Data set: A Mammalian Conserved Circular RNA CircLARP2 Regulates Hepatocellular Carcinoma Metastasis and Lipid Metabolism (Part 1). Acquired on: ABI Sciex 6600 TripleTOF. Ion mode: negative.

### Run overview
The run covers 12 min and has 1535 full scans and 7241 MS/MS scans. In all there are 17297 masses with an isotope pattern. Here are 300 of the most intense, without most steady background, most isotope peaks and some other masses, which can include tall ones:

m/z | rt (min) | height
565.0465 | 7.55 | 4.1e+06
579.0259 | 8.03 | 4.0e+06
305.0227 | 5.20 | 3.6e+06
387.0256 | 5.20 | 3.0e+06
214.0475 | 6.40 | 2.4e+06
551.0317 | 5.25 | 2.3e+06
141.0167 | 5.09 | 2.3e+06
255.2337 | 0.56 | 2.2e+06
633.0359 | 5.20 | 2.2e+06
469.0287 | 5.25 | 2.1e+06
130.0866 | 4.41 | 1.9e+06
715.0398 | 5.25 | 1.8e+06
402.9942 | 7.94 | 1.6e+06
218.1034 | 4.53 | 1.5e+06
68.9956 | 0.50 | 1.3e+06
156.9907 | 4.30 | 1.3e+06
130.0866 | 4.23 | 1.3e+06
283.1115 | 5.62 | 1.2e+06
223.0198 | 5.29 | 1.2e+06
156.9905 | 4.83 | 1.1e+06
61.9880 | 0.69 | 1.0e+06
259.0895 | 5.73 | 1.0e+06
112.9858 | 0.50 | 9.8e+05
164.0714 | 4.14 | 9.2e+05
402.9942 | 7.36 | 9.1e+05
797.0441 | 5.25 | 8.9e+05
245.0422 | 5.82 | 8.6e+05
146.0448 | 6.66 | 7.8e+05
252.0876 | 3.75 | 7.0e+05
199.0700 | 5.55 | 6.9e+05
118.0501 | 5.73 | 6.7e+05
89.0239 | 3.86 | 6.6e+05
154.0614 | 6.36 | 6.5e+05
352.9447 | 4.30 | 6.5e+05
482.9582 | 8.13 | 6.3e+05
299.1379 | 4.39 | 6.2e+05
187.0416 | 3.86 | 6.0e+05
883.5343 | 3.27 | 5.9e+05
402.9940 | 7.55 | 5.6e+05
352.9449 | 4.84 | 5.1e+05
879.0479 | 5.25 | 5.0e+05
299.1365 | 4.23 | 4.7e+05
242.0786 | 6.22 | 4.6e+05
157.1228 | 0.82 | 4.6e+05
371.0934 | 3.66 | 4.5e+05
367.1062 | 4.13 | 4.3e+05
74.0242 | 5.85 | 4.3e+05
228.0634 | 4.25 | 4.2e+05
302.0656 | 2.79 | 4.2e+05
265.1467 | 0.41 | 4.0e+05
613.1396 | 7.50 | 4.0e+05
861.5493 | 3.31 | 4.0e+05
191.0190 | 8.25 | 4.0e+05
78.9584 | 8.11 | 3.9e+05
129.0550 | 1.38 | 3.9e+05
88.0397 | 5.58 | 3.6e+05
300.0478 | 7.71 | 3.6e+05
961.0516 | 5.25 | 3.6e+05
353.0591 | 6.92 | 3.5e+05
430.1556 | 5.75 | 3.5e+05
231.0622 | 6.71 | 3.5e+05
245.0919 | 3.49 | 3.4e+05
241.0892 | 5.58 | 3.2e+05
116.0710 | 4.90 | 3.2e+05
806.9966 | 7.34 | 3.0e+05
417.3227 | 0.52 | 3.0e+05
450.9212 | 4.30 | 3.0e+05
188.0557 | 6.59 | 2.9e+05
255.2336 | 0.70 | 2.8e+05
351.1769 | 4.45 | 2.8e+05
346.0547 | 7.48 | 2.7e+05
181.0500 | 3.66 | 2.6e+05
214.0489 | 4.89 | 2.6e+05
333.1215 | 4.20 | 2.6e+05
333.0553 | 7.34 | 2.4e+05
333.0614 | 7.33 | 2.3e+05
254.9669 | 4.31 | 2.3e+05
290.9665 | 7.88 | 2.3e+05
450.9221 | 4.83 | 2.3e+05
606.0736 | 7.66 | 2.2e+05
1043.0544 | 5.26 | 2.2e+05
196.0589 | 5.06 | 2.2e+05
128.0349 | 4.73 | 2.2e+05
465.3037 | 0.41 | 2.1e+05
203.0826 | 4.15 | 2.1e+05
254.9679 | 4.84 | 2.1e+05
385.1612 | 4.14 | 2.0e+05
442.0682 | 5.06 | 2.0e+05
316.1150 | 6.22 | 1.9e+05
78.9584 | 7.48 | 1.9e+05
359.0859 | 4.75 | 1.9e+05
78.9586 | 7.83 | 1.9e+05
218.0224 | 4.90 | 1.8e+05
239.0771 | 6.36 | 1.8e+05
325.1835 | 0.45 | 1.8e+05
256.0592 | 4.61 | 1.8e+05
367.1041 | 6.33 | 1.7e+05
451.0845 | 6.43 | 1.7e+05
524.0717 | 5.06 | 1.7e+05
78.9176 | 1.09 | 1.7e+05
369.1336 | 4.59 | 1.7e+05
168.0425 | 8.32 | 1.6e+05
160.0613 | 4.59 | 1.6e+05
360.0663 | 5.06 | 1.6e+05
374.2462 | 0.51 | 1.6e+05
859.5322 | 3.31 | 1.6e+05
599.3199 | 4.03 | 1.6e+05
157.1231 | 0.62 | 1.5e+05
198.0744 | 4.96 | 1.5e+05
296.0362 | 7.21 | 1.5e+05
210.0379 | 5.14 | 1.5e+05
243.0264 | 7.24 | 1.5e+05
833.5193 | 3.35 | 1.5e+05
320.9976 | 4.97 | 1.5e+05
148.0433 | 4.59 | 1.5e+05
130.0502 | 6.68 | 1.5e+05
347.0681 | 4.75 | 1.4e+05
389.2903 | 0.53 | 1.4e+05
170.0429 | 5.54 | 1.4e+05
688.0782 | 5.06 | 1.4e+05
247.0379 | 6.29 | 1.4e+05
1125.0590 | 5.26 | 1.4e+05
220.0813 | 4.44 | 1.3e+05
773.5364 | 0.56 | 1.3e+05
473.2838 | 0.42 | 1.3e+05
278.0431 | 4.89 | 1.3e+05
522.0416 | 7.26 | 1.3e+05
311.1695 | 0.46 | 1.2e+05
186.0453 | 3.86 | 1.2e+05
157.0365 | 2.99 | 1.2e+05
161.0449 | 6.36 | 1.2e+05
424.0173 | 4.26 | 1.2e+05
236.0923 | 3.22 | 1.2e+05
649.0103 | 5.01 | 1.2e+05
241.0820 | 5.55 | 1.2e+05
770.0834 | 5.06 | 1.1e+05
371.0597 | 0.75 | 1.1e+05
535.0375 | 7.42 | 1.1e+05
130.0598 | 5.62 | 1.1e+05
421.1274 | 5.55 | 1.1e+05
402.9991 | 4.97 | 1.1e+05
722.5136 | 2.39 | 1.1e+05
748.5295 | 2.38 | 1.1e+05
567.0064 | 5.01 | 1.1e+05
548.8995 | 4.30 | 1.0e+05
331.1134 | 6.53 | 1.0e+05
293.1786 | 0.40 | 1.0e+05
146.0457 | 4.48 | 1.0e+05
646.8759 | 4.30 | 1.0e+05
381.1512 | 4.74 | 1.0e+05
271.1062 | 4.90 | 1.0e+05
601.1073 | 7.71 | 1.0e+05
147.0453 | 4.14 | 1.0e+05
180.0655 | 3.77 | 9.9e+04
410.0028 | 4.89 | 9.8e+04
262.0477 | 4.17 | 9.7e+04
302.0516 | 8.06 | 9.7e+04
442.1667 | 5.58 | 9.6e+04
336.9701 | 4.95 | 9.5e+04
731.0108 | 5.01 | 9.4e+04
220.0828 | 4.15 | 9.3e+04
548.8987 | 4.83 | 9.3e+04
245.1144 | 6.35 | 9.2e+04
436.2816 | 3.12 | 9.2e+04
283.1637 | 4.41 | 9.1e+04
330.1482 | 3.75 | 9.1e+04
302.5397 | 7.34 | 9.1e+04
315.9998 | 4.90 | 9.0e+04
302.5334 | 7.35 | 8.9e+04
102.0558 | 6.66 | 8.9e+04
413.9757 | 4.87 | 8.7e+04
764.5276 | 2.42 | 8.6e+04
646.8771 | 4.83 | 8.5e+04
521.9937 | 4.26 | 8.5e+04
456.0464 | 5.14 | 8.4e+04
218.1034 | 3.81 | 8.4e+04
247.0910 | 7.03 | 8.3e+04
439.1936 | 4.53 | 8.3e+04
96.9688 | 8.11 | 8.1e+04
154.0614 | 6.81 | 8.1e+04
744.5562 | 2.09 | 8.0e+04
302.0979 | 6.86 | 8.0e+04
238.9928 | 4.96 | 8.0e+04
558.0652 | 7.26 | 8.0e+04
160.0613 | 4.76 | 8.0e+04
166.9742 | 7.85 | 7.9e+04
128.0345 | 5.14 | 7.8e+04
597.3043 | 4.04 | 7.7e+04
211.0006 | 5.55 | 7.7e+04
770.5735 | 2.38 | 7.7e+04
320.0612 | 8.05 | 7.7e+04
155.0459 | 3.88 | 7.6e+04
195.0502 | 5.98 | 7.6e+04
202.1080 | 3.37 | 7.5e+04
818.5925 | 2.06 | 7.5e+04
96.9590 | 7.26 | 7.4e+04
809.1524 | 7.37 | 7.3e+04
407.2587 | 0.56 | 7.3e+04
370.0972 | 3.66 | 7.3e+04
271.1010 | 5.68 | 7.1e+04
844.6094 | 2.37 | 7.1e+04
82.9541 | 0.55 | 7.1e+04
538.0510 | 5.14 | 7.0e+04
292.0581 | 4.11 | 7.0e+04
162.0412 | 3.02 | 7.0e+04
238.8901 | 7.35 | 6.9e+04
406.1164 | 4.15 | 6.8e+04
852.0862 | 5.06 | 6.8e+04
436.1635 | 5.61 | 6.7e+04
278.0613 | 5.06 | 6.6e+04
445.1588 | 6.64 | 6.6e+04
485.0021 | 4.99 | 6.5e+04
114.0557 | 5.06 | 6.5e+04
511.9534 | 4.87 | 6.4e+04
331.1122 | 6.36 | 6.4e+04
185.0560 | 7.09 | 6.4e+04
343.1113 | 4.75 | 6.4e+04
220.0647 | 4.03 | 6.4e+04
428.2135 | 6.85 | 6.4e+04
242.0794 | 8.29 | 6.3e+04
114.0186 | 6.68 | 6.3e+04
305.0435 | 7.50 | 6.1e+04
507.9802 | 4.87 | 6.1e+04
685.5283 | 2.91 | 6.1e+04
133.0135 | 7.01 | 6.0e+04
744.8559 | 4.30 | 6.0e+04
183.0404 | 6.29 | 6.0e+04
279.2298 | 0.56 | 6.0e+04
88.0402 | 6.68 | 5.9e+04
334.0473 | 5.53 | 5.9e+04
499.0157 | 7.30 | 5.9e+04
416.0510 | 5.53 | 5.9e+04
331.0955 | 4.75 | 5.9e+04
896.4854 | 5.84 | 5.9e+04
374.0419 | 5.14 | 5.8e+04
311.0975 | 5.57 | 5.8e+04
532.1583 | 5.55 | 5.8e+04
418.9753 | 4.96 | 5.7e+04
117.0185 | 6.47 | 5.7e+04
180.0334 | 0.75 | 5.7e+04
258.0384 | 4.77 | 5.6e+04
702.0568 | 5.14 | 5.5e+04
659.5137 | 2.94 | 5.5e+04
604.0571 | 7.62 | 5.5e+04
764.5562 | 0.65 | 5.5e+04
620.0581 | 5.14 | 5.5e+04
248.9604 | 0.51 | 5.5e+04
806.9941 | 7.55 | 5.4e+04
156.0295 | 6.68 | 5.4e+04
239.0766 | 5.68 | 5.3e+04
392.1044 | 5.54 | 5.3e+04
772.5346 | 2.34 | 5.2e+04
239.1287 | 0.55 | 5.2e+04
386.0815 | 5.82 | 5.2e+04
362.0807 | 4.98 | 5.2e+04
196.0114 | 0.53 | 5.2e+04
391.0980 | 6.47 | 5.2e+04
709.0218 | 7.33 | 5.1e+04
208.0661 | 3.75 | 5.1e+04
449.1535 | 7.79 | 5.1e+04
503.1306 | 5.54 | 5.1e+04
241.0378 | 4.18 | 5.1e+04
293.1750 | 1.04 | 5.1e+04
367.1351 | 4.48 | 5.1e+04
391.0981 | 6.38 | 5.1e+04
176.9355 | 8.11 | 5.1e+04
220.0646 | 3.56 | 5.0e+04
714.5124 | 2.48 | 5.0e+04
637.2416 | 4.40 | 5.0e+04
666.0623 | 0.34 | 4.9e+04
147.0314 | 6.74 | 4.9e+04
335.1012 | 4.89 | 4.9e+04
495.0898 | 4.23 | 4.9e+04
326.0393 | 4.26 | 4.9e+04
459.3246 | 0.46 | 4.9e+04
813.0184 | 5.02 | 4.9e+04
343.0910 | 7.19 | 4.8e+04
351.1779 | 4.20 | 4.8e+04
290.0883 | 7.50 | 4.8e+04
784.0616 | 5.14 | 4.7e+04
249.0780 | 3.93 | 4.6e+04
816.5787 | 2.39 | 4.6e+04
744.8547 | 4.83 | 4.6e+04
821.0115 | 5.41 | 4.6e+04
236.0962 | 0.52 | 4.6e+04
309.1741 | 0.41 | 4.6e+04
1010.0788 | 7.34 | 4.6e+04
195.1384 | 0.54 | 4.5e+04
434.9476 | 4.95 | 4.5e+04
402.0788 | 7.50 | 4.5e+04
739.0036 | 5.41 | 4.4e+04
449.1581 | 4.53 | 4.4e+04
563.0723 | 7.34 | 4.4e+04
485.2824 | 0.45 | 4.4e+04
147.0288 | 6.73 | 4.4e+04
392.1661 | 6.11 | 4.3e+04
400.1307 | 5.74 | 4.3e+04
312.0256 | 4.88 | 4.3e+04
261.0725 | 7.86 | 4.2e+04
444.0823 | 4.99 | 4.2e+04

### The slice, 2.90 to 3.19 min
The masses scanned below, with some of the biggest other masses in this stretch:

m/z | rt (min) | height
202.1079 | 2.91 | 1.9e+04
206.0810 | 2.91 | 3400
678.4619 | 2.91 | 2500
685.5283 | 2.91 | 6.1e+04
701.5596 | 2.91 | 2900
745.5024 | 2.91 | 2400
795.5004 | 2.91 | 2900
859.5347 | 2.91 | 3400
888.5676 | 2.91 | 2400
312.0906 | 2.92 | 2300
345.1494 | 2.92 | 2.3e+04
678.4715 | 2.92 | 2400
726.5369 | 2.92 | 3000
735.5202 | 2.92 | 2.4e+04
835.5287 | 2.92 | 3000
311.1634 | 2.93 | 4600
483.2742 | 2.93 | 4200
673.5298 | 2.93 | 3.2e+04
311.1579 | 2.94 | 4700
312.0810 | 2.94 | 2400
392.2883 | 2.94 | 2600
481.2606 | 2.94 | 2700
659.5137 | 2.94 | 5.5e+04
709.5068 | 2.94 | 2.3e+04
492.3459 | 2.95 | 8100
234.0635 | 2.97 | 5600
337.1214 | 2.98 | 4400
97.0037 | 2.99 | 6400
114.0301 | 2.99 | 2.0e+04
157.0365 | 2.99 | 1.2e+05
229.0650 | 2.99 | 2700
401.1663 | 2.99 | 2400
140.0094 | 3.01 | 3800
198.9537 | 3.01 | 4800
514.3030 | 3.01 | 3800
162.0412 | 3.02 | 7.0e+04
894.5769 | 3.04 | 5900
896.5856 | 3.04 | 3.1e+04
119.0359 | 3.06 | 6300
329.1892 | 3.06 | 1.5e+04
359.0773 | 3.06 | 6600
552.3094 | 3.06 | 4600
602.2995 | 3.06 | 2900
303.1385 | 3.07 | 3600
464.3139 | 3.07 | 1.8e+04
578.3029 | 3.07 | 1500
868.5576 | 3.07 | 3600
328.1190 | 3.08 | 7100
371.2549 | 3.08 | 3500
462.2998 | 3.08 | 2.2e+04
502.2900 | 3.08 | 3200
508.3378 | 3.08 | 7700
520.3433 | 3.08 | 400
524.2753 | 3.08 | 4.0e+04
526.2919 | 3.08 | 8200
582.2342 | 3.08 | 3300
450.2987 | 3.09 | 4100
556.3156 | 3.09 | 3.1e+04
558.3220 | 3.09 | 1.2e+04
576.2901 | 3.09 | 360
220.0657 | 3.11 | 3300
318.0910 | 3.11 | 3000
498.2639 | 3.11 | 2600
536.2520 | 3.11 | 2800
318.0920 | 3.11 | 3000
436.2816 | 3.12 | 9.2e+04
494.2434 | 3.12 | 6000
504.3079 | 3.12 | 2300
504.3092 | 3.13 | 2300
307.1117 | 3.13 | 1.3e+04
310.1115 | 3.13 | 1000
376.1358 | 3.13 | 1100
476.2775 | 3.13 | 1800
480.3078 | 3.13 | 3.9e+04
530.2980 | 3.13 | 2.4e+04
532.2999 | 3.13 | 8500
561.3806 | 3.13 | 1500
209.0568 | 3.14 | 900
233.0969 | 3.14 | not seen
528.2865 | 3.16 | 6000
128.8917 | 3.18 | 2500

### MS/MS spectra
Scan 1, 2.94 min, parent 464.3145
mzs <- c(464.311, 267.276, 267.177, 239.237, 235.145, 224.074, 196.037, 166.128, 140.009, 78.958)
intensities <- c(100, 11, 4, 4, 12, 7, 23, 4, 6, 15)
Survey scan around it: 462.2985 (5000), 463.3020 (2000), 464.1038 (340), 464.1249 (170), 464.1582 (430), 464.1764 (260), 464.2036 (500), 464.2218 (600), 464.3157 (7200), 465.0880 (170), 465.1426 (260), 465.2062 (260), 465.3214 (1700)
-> Fragment formulas: 239.237 C16H31O-, 235.145 C11H24O3P-, 196.037 C5H11NO5P-, 78.958 O3P-. Ion formula probably C23H47NO6P-.

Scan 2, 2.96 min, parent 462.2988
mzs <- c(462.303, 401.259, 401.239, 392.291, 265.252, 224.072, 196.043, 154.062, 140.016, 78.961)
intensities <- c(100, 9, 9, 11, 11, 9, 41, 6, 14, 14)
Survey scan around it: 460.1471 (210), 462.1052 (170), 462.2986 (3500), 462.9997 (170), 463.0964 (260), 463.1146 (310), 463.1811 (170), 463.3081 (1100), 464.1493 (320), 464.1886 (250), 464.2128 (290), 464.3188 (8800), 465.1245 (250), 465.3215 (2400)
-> Fragments: 392.291 C20H43NO4P-, 265.252 C18H33O-. Ion formula probably C23H45NO6P-.

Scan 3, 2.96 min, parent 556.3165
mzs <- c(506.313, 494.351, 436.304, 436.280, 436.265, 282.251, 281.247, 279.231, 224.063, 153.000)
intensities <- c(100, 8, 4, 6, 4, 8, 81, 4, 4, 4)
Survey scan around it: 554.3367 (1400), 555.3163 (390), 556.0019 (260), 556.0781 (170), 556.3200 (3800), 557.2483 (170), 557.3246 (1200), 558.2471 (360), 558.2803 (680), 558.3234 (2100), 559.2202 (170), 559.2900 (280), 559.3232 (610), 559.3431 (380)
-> Composition C26H52ClNO7P-; not identified further. A better scan would help confirm this.

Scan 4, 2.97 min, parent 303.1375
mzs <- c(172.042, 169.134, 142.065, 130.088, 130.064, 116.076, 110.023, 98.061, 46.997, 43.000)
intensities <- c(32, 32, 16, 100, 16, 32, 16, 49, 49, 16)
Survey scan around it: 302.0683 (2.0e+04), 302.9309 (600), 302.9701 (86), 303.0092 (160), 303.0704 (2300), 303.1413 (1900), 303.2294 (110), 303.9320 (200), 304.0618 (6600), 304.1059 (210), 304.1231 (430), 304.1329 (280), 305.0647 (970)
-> Ion formula probably C13H23N2O4S-. Likely class: Carboxylic acids and derivatives. A better scan would help confirm this.

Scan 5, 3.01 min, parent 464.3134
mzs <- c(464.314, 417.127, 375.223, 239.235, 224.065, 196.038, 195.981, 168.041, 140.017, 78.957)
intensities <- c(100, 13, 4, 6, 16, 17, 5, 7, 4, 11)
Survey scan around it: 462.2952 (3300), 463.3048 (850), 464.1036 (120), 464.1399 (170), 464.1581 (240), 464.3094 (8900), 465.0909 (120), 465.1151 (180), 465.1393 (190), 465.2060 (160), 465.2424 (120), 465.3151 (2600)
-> Ion formula probably C23H47NO6P-.

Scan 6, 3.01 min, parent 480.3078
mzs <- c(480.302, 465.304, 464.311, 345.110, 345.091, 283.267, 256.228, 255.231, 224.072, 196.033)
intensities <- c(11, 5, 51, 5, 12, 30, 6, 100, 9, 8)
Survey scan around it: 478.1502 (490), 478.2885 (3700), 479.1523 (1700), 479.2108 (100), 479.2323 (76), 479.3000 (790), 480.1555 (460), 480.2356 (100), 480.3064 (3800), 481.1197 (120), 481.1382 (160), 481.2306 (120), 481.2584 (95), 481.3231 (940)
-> Fragments: 256.228 C15H30NO2-, 255.231 C16H31O2-. Ion formula probably C23H47NO7P-. May be an in-source fragment.

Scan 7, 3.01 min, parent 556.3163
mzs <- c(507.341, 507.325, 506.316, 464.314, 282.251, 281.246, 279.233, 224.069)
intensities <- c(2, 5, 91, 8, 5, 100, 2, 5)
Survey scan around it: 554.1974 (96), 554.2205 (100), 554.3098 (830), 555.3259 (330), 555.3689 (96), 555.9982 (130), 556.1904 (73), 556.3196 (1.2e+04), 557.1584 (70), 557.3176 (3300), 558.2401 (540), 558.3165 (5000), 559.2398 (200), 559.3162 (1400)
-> A weak lead: LPC 18:1, C26H52NO7P, [M+Cl]-.

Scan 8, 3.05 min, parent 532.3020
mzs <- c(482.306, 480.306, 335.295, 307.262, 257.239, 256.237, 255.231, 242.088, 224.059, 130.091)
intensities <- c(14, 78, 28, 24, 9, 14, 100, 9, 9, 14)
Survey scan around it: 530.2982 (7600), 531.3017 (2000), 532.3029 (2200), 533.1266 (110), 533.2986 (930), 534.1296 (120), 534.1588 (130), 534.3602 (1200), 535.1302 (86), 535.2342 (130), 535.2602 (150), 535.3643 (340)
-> Formula candidates: C26H47NO8P-, score 0.40.

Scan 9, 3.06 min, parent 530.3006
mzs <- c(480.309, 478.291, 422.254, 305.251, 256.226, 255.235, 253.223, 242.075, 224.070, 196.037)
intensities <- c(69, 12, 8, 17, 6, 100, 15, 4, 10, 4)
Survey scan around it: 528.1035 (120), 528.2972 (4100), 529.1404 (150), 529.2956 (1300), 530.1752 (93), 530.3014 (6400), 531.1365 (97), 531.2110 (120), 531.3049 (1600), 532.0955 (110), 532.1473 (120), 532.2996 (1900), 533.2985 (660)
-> Composition C24H50ClNO7P-; not identified further.

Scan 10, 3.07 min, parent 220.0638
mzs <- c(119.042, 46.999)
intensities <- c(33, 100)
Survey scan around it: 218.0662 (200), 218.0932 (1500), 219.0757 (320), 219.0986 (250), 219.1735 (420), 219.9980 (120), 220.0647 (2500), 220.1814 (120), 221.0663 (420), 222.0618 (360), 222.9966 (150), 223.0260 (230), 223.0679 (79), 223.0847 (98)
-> Composition C8H14NO4S-; not identified further. A better scan would help confirm this. Much of the strong signal is not assigned to this ion.

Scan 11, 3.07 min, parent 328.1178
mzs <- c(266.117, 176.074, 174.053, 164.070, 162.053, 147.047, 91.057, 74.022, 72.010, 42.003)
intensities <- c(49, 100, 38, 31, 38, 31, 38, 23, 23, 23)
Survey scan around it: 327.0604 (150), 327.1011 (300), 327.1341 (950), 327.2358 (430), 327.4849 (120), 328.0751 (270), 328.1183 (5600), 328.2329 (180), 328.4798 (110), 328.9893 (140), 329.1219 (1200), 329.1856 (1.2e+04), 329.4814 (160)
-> Peaks explained: 266.117 C17H16NO2-, 72.010 C2H2NO2-. Ion formula probably C18H18NO5-. Much of the strong signal is not assigned to this ion.

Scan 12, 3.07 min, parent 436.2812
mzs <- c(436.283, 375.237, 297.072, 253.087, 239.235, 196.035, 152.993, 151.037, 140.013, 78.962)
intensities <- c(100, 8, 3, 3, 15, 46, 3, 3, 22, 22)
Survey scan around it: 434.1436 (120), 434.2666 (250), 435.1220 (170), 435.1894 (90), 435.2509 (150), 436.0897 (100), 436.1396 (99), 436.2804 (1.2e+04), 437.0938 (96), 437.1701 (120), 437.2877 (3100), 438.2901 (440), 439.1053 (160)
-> Ion formula probably C21H43NO6P-. A better scan would help confirm this.

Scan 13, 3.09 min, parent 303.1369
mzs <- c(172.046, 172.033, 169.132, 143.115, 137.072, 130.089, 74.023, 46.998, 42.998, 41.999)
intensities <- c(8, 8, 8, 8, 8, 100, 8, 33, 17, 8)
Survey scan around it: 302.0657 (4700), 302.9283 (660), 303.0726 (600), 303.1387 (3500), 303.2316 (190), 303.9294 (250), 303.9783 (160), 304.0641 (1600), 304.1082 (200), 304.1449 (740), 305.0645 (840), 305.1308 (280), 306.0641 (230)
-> Composition C13H23N2O4S-; not identified further. A better scan would help confirm this. Much of the strong signal is not assigned to this ion.

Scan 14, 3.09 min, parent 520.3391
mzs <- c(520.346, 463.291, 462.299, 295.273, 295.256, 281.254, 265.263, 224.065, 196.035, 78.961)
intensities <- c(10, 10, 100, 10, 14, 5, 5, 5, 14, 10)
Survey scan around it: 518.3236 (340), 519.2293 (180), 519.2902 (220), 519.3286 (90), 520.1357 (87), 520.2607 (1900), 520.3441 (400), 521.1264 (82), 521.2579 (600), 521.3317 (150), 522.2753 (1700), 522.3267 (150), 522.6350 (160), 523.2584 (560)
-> A weak lead: LPC 18:1, C26H52NO7P, [M-H]-. Another ion of the same compound would help confirm this. The spectrum may be mixed.

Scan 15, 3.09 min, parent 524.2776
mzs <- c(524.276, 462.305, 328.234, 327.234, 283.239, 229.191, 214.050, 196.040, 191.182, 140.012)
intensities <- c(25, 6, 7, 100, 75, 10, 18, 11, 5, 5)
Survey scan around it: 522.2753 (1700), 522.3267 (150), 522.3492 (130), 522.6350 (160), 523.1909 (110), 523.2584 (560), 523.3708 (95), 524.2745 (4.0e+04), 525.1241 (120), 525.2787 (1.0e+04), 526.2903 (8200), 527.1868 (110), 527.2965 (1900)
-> Assigned product ions: 327.234 C22H31O2-, 214.050 C12H8NO3-, 140.012 C2H7NO4P-. Fragments are those of a lysophosphatidylethanolamine. Mass fits LPE 22:6, C27H44NO7P, as [M-H]-. The chain is known only by its carbons and double bonds.

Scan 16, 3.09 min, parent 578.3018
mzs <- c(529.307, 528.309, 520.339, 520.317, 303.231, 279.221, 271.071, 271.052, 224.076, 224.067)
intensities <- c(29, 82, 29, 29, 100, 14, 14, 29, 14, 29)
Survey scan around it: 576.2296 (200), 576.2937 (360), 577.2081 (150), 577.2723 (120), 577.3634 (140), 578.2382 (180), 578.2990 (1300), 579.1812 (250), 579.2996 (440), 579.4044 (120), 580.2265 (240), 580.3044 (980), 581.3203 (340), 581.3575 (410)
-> Ion formula probably C28H50ClNO7P-. A better scan would help confirm this.

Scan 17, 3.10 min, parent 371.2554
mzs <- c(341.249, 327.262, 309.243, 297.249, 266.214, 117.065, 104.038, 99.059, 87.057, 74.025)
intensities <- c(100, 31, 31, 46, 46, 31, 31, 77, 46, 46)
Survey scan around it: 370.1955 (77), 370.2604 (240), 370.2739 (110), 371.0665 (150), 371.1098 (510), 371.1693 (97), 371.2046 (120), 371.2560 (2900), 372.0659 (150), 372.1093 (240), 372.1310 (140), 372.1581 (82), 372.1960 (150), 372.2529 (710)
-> Composition C19H35N2O5-; not identified further. A better scan would help confirm this.

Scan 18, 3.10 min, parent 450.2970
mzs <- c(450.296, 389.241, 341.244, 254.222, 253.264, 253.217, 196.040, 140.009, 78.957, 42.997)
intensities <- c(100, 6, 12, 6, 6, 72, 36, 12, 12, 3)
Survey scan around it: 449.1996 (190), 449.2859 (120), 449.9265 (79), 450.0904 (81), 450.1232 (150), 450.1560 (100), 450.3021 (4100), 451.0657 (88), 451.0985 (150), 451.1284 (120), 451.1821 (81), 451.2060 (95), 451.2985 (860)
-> Formula candidates: C24H40N3O5-, score 0.26.

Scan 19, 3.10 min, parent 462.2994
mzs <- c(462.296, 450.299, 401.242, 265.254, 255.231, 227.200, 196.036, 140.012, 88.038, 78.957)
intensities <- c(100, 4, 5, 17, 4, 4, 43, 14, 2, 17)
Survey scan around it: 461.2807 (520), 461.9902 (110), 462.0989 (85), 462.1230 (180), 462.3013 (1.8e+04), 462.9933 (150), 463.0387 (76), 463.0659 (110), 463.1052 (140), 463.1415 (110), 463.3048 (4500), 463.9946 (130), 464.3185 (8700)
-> Fragment formulas: 265.254 C18H33O-, 196.036 C5H11NO5P-. Composition C23H45NO6P-; not identified further. Likely class: Glycerophospholipids.

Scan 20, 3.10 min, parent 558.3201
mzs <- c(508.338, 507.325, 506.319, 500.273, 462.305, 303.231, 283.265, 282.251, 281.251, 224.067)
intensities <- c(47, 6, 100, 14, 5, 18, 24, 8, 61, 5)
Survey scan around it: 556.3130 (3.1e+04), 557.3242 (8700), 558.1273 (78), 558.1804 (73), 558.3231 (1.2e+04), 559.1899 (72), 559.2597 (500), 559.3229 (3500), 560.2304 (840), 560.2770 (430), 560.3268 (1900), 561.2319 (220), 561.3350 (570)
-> Ion formula probably C26H52ClNO7P-. The selected precursor is its M+2 isotope peak.

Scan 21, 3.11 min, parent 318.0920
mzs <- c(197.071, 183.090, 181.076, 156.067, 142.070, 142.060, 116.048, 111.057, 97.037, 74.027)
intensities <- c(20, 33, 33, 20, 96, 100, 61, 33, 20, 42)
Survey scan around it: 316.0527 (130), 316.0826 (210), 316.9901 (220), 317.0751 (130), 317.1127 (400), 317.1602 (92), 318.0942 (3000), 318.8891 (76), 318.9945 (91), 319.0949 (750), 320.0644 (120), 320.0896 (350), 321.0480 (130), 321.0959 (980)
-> Mass differences fit C6H8O6 to 142.060. Low-mass fragments fit 111.057 C5H7N2O-.

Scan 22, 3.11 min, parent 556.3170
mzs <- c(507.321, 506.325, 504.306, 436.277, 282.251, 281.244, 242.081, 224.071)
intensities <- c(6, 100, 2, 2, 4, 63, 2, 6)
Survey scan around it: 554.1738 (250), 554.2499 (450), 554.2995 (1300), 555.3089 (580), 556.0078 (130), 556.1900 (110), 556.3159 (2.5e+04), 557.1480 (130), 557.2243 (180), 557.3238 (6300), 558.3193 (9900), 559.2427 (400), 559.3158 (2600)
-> Elutes with scan 14, and together they fit one molecule, C26H52NO7P, as [M-H]- there and [M+Cl]- here. The ion is then C26H52ClNO7P-.

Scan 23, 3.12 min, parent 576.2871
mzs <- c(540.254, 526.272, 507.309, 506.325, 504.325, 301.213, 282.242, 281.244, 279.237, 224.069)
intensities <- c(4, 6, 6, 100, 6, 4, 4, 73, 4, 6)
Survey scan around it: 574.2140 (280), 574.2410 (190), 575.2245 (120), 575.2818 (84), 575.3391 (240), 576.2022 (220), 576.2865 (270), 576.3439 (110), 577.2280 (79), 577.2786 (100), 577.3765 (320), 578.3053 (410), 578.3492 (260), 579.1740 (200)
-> Ion formula probably C25H46F3NO8P-. Another ion of the same compound would help confirm this. Much of the strong signal is not assigned to this ion. The spectrum may be mixed.

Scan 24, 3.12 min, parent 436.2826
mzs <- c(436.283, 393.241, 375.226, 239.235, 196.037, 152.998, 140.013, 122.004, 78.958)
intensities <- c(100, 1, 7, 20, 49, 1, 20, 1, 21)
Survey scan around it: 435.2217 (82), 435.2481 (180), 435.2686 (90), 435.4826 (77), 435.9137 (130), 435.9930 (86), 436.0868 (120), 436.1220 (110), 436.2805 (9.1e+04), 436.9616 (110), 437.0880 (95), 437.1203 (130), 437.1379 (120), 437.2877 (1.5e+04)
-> Peaks explained: 196.037 C5H11NO5P-, 140.013 C2H7NO4P-, 78.958 O3P-. Composition C21H43NO6P-; not identified further. Likely class: Glycerophospholipids.

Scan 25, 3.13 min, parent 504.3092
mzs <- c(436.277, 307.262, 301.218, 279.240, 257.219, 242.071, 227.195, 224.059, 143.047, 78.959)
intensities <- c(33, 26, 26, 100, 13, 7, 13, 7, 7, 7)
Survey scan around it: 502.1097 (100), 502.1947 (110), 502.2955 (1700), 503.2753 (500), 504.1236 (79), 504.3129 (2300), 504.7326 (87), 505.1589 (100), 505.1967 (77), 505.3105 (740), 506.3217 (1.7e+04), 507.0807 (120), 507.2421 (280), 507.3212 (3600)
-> Ion formula probably C25H47NO7P-. A better scan would help confirm this.

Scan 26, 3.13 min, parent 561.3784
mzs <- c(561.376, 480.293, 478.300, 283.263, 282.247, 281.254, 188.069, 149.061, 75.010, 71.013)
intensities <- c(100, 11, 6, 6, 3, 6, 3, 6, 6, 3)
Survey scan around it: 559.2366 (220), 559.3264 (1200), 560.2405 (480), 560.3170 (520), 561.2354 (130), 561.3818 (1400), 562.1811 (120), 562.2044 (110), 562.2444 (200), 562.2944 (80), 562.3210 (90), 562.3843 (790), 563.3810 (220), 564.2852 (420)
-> Low-mass fragments fit 75.010 C2H3O3-, 71.013 C3H3O2-.

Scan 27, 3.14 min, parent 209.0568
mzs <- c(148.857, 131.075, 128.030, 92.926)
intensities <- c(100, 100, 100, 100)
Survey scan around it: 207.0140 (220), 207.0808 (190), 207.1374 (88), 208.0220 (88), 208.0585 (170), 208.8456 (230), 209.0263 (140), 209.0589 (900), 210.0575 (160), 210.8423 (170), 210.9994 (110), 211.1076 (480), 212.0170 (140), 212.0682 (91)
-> Ion formula probably C9H9N2O4-. Much of the strong signal is not assigned to this ion.

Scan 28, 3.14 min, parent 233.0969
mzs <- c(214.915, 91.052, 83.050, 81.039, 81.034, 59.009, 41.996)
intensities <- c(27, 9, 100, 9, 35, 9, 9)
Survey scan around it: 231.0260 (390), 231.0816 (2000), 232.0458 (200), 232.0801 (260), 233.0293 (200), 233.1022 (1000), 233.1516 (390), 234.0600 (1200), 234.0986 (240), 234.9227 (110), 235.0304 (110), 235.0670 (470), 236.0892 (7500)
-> Formula candidates: C17H13O-, score 0.77; C9H17N2O3S-, score 0.15. The first would be C17H14O as [M-H]-. Under C17H13O-: peaks explained: 83.050 C5H7O-, 81.034 C5H5O-.

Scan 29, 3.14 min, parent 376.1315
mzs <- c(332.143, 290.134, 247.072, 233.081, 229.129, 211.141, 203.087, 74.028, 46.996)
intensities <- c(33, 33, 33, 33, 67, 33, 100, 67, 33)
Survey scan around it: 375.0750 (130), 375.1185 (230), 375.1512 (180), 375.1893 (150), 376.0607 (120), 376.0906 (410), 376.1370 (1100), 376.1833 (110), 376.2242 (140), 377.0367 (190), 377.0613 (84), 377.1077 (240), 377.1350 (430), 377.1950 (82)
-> Mass differences fit CO2 to 332.143. Ion formula probably C21H18N3O4-. A better scan would help confirm this.

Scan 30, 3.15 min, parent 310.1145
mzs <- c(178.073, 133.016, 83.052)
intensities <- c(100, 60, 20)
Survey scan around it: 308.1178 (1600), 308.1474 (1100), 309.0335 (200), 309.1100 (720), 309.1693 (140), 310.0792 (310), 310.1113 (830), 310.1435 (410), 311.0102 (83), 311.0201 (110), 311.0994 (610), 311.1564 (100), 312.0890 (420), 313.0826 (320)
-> Mass differences fit C5H8O4 to 178.073. [M-H]- of C12H17N5O5; best candidate, uncertain: N2,N2-Dimethylguanosine, CN(C)c1nc2c(ncn2C2OC(CO)C(O)C2O)c(=O)[nH]1. Likely class: Purine nucleosides.
Chance of each structure for C12H17N5O5 [M-H]-:
- 0.53 N2,N2-Dimethylguanosine, CN(C)c1nc2c(ncn2C2OC(CO)C(O)C2O)c(=O)[nH]1
- 0.06 CCNc1nc2c(ncn2C2OC(CO)C(O)C2O)c(=O)[nH]1
- 0.41 not listed

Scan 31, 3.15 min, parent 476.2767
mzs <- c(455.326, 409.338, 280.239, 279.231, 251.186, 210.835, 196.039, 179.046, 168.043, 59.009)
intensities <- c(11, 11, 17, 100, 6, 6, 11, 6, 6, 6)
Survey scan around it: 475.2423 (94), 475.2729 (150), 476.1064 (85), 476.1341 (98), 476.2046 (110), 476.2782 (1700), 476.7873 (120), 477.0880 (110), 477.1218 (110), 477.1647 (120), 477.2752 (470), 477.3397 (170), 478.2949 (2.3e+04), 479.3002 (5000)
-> Assigned product ions: 279.231 C18H31O2-, 168.043 C4H11NO4P-. Fragments are those of a lysophosphatidylethanolamine. Mass fits LPE 18:2, C23H44NO7P, as [M-H]-. The chain is known only by its carbons and double bonds.

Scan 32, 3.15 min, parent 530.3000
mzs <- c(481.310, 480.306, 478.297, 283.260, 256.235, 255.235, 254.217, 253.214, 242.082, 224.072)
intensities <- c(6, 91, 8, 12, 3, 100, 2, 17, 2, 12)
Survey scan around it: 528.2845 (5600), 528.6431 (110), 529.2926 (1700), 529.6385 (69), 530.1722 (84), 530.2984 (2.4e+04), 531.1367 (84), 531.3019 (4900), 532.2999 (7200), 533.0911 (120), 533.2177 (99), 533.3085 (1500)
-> Composition C24H50ClNO7P-; not identified further.

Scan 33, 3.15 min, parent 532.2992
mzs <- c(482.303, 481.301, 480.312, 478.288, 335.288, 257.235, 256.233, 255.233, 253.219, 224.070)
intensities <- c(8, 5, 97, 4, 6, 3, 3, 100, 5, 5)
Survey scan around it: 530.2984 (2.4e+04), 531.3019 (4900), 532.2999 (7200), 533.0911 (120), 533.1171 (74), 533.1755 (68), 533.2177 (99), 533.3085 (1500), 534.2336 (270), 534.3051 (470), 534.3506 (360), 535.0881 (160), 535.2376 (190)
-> Probably LPC 16:0, C24H50NO7P, as [M+Cl]-. The selected precursor is its M+2 isotope peak.

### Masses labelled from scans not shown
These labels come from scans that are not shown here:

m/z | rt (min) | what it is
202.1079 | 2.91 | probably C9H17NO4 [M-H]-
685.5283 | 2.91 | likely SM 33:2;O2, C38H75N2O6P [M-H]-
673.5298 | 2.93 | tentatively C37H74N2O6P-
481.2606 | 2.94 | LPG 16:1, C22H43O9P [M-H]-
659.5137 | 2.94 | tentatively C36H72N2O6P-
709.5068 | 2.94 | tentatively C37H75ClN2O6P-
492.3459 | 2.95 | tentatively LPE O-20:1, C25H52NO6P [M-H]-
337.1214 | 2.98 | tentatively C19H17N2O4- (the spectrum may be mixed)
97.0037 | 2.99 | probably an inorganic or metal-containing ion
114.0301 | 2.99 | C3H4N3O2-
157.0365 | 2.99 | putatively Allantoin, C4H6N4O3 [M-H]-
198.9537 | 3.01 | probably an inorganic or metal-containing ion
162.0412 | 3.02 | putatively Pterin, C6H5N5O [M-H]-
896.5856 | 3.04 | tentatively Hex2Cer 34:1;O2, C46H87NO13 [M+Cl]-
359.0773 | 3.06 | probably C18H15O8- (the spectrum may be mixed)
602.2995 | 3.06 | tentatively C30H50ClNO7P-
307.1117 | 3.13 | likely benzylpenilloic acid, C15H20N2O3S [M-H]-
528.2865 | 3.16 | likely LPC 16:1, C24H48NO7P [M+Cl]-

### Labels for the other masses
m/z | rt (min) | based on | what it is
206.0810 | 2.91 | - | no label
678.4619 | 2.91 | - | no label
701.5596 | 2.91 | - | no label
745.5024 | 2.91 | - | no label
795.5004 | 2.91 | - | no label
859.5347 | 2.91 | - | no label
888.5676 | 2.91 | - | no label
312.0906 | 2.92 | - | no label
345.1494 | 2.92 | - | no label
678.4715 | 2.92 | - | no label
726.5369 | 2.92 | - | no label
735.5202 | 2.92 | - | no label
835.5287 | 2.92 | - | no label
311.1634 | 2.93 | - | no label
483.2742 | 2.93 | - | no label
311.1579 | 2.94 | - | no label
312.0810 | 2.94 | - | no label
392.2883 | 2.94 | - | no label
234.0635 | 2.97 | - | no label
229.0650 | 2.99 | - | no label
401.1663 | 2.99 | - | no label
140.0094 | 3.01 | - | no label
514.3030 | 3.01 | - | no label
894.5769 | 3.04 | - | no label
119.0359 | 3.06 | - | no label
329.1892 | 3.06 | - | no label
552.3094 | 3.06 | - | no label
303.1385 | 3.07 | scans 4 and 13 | tentatively C13H23N2O4S-
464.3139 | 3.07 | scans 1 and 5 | tentatively C23H47NO6P-
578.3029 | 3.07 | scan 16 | tentatively C28H50ClNO7P-
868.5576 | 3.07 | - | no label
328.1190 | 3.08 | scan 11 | tentatively C18H18NO5- (the spectrum may be mixed)
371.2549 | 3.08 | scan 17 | probably C19H35N2O5-
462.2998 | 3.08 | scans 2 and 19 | tentatively C23H45NO6P-
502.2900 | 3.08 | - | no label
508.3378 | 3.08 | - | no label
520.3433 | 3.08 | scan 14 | tentatively LPC 18:1, C26H52NO7P [M-H]- (the spectrum may be mixed)
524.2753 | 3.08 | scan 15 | LPE 22:6, C27H44NO7P [M-H]-
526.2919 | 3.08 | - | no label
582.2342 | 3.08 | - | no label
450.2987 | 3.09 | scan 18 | no label
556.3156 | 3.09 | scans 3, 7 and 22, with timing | probably [M+Cl]- of the molecule that gives 520.3433 (tentatively LPC 18:1)
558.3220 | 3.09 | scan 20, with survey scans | probably an isotope peak of 556.3156
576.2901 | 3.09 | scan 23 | tentatively C25H46F3NO8P- (the spectrum may be mixed)
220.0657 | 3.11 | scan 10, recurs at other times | probably C8H14NO4S- (the spectrum may be mixed) (perhaps background, or a peak's tail)
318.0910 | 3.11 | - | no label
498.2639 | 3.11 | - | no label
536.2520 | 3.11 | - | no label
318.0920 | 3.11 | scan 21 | no label
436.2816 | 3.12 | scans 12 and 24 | tentatively C21H43NO6P-
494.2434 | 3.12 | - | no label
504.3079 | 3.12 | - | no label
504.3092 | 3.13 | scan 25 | tentatively C25H47NO7P-
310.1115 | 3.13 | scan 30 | tentatively N2,N2-Dimethylguanosine, C12H17N5O5 [M-H]-
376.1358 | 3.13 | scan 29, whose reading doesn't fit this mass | no label
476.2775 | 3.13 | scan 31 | LPE 18:2, C23H44NO7P [M-H]-
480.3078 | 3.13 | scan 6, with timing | C23H47NO7P-, probably an in-source fragment of the molecule that gives 530.2980 (C24H50ClNO7P-)
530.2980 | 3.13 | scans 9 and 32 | probably C24H50ClNO7P-
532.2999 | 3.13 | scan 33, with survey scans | probably an isotope peak of 530.2980
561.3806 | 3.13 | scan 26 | no label
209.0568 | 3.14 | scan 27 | tentatively C9H9N2O4- (the spectrum may be mixed)
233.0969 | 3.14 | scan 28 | no label
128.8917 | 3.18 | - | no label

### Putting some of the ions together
- At 3.08 min, 2 masses probably come from one molecule, tentatively LPC 18:1 (C26H52NO7P): 520.3433 [M-H]- and 556.3156 [M+Cl]-.